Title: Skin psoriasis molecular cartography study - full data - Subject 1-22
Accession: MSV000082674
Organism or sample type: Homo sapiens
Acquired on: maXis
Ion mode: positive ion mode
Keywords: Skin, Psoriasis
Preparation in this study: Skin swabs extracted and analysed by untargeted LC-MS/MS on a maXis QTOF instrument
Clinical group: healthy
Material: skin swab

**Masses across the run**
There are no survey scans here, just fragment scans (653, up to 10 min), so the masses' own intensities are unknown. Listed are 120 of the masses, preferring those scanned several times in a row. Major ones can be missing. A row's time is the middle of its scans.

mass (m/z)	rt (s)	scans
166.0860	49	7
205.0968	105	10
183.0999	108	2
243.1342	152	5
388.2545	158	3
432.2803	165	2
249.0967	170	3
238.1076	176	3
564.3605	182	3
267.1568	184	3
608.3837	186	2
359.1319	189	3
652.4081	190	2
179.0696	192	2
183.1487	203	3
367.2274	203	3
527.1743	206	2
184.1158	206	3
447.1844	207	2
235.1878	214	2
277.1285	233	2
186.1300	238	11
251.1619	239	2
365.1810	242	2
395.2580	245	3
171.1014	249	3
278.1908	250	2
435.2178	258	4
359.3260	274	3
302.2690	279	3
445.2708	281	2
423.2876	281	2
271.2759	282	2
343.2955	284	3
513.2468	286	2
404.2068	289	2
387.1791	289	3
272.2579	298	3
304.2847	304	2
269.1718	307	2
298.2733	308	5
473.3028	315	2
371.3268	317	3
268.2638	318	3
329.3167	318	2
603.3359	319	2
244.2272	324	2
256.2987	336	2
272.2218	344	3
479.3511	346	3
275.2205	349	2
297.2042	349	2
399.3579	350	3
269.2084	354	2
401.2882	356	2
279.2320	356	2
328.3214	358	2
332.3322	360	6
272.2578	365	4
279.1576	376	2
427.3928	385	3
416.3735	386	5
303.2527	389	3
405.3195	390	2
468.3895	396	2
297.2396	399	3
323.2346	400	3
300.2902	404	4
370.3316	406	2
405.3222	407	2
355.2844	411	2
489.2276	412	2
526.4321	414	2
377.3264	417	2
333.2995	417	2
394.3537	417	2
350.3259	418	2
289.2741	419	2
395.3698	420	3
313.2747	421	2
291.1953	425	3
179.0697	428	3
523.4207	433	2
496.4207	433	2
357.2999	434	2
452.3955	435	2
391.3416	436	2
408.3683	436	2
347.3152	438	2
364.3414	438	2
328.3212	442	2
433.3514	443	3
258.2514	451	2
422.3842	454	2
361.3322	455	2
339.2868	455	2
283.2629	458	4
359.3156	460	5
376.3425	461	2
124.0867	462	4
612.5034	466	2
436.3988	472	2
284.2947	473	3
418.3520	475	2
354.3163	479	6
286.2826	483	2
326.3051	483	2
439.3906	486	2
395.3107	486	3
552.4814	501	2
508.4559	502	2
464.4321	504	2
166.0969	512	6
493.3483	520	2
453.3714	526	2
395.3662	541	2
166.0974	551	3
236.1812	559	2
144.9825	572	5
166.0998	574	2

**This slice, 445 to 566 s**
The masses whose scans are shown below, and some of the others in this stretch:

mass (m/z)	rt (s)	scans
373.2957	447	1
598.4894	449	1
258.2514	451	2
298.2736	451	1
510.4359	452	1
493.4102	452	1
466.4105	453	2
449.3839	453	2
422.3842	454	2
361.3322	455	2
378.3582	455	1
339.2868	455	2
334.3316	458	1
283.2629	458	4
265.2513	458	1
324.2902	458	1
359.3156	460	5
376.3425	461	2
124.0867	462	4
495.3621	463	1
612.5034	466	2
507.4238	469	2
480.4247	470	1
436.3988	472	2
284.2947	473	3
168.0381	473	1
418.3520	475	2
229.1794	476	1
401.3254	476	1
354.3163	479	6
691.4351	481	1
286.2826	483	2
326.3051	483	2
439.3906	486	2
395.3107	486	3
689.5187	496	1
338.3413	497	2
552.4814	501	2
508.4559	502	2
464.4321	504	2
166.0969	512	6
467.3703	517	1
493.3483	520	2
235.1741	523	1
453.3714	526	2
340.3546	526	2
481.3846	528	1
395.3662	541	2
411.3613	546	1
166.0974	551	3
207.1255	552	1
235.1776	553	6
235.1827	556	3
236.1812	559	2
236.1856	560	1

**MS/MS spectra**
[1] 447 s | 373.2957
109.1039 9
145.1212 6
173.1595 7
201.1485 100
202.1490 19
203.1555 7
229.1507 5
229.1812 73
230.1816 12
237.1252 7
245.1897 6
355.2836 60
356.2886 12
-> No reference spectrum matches. Candidate ion formulas, none certain: C21H41O5+, score 0.87. The first would be C21H40O5 as [M+H]+. Mass differences fit H2O to 355.2836.

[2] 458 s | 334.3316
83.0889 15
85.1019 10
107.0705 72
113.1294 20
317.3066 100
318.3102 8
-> Ion C19H44NO3+, likely [M+NH4]+ of C19H40O3; structure open.

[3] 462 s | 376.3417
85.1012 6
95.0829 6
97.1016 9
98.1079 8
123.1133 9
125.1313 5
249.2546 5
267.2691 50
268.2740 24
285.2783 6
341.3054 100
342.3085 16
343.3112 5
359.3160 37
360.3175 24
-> Probably MG 18:0, C21H42O4, as [M+NH4]+.

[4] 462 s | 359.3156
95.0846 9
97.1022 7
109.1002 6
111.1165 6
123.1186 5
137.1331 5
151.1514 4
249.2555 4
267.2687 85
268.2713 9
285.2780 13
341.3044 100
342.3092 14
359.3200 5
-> Appears at about the same time as scan 3, and together they fit one molecule, C21H42O4, as [M+NH4]+ there and [M+H]+ here. So this ion is probably C21H43O4+.

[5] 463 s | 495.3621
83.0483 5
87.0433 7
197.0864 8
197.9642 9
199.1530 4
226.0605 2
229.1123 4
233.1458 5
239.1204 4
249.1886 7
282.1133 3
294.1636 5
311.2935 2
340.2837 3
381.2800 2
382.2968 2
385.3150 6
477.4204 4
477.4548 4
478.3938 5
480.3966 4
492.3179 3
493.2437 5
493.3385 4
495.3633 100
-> Tentative composition C27H52NaO6+. This ion alone may not settle the call.

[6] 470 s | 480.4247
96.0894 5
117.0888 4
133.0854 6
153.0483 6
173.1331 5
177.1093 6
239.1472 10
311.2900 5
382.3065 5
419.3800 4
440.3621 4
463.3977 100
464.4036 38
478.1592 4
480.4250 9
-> Ion C26H58NO6+, likely [M+NH4]+ of C26H54O6; structure open. Likely class: Organooxygen compounds.
Structure candidates for C26H54O6 [M+NH4]+, most likely first:
- 2-[2-[2-[2-(2-hexadecoxyethoxy)ethoxy]ethoxy]ethoxy]ethanol, CCCCCCCCCCCCCCCCOCCOCCOCCOCCOCCO (46%)
- something else (54%)

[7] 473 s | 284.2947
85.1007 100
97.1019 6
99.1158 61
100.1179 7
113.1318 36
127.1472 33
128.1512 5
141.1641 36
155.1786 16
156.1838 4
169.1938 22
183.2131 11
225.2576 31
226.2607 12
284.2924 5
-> Composition C18H38NO+; not identified further.

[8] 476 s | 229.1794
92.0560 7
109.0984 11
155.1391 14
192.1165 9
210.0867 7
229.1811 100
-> Tentative composition C13H25O3+. Possibly formed in the source.

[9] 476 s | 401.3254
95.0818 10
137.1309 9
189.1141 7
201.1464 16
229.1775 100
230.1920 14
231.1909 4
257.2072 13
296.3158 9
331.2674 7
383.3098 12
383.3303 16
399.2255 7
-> Composition C23H45O5+; not identified further. This ion alone may not settle the call. Much of the strong signal is not assigned to this ion.

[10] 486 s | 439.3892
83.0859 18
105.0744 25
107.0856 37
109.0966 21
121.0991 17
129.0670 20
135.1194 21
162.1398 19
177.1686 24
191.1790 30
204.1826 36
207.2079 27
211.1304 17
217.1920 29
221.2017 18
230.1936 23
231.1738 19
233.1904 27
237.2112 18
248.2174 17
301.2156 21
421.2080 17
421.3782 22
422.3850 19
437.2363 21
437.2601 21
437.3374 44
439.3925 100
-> Tentative composition C31H51O+. A better scan would help confirm this.

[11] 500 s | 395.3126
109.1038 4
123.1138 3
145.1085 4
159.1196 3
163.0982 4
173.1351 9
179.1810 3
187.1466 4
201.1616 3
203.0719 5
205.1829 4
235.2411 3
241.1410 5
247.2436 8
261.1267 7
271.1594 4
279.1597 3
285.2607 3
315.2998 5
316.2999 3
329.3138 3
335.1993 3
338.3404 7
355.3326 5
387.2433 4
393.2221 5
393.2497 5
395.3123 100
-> Tentative composition C22H44NaO4+. This ion alone may not settle the call.

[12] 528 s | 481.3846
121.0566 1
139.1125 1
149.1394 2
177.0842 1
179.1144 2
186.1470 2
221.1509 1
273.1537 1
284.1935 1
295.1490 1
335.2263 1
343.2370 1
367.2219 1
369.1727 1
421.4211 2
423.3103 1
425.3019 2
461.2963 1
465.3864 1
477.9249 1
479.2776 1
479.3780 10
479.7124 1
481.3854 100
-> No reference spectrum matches. No confident formula. Fragments with one fitting formula: 149.1394 C5H17N4O+, 139.1125 C9H15O+.

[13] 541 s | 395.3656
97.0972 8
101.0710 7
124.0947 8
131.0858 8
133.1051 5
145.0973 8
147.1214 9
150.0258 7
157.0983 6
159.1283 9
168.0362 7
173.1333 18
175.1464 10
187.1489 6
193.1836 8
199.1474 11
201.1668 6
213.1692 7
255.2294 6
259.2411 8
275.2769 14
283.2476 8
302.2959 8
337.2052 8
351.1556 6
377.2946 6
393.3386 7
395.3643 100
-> Tentative composition C27H48Na+. A better scan would help confirm this.

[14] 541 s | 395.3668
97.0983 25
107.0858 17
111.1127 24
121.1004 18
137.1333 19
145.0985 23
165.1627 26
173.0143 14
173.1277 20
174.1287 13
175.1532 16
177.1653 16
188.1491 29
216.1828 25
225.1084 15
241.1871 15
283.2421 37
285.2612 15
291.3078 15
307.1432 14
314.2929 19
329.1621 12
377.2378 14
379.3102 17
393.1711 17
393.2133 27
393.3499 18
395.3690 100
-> Peaks explained: 283.2421 C21H31+, 165.1627 C12H21+, 137.1333 C10H17+, 121.1004 C9H13+, 107.0858 C8H11+. Tentative composition C29H47+. Much of the strong signal is not assigned to this ion.

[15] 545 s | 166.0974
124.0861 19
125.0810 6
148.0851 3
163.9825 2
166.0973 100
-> Tentative composition C8H12N3O+. A better scan would help confirm this.
Structure candidates for C8H11N3O [M+H]+, most likely first:
- N-(4,6-dimethylpyrimidin-2-yl)acetamide, CC(=O)Nc1nc(C)cc(C)n1 (16%)
- something else (84%)

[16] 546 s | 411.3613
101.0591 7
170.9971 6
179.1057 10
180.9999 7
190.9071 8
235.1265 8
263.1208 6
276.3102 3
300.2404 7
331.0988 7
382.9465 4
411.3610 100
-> Tentative composition C29H47O+. A better scan would help confirm this.

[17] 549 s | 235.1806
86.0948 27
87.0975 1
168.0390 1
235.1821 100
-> Composition C14H23N2O+; not identified further. A better scan would help confirm this.

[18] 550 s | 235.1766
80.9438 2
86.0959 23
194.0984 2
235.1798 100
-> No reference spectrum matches. Candidate ion formulas, none certain: C9H23N4O3+, score 0.09. Fragments with one fitting formula: 86.0959 C5H12N+. Commonly read as 86.0959 (leucine or isoleucine immonium), though other structures fit.

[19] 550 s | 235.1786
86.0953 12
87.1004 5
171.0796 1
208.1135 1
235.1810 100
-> Ion C14H23N2O+, likely [M+H]+ of C14H22N2O; structure open. A better scan would help confirm this.

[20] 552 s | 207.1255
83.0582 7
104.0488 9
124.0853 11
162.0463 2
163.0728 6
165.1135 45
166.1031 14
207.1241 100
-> Ion C10H15N4O+, likely [M+H]+ of C10H14N4O; structure open. A better scan would help confirm this.

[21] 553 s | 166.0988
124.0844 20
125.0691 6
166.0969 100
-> Tentative composition C8H12N3O+. A better scan would help confirm this.

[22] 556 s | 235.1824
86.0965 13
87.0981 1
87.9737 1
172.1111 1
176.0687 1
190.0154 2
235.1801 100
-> Peaks explained: 172.1111 C12H14N+, 86.0965 C5H12N+. Ion C14H23N2O+, likely [M+H]+ of C14H22N2O; structure open.

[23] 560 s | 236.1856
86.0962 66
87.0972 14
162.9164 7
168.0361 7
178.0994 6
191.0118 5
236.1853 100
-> Ion C14H23N2O+, likely [M+H]+ of C14H22N2O; structure open. What was isolated is the M+1 isotope of that ion.

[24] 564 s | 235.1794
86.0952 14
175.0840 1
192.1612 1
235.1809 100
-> Ion C14H23N2O+, likely [M+H]+ of C14H22N2O; structure open.

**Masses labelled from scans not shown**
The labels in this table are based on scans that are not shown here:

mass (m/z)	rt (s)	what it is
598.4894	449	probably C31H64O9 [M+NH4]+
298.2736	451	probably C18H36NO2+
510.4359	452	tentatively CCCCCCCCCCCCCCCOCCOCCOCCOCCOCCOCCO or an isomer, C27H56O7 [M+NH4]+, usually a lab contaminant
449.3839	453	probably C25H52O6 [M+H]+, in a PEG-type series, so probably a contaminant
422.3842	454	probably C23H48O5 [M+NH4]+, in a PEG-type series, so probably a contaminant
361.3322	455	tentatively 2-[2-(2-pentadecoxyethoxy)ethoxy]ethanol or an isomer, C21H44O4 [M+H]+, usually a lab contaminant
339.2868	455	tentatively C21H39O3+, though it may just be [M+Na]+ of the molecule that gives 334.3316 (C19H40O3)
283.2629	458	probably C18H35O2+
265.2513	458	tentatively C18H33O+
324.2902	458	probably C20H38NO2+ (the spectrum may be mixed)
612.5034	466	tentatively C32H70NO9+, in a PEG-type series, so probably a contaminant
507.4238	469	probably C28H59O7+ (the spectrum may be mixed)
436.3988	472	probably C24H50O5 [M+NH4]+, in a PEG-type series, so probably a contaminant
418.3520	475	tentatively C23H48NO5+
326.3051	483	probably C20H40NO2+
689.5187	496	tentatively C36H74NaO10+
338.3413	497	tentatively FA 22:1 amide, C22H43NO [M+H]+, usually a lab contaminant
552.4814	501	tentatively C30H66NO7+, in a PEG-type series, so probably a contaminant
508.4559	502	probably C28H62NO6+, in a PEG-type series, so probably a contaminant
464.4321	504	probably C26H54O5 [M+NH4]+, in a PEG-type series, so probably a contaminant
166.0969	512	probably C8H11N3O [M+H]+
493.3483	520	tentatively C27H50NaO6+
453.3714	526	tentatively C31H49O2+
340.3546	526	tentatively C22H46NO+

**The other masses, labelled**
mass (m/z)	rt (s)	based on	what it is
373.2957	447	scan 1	unassigned
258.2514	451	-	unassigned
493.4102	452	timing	probably [M+H]+ of the molecule that gives 510.4359 (tentatively CCCCCCCCCCCCCCCOCCOCCOCCOCCOCCOCCO or an isomer), usually a lab contaminant
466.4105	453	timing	probably [M+NH4]+ of the molecule that gives 449.3839 (C25H52O6), in a PEG-type series, so probably a contaminant
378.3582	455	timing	probably [M+NH4]+ of the molecule that gives 361.3322 (tentatively 2-[2-(2-pentadecoxyethoxy)ethoxy]ethanol or an isomer), usually a lab contaminant
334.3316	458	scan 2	probably C19H40O3 [M+NH4]+, in a PEG-type series, so probably a contaminant
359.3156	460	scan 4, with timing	probably [M+H]+ of the molecule that gives 376.3425 (likely MG 18:0)
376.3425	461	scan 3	likely MG 18:0, C21H42O4 [M+NH4]+
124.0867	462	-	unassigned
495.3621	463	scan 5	tentatively C27H52NaO6+
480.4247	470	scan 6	probably C26H54O6 [M+NH4]+, in a PEG-type series, so probably a contaminant
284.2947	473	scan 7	C18H38NO+
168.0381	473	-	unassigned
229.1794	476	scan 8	tentatively C13H25O3+
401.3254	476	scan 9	probably C23H45O5+ (the spectrum may be mixed)
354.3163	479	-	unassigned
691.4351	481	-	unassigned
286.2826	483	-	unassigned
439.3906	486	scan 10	tentatively C31H51O+
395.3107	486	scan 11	tentatively C22H44NaO4+
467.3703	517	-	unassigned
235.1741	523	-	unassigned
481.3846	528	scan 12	unassigned
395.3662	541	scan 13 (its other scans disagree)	tentatively C27H48Na+
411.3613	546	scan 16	tentatively C29H47O+
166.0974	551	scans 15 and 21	tentatively C8H12N3O+
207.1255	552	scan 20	probably C10H14N4O [M+H]+
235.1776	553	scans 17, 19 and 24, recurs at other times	probably C14H22N2O [M+H]+ (perhaps background, or a peak's tail)
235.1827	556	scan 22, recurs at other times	probably C14H22N2O [M+H]+ (perhaps background, or a peak's tail)
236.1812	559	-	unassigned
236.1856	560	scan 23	perhaps an isotope peak of C14H23N2O+

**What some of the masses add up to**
- At 452 s, 2 masses probably come from one molecule, tentatively CCCCCCCCCCCCCCCOCCOCCOCCOCCOCCOCCO or an isomer (C27H56O7), usually a lab contaminant: 510.4359 [M+NH4]+ and 493.4102 [M+H]+.
- At 453 s, 2 masses probably come from one molecule, C25H52O6, in a PEG-type series, so probably a contaminant: 449.3839 [M+H]+ and 466.4105 [M+NH4]+.
- At 455 s, 2 masses probably come from one molecule, tentatively 2-[2-(2-pentadecoxyethoxy)ethoxy]ethanol or an isomer (C21H44O4), usually a lab contaminant: 361.3322 [M+H]+ and 378.3582 [M+NH4]+.
- At 461 s, 2 masses probably come from one molecule, likely MG 18:0 (C21H42O4): 376.3425 [M+NH4]+ and 359.3156 [M+H]+.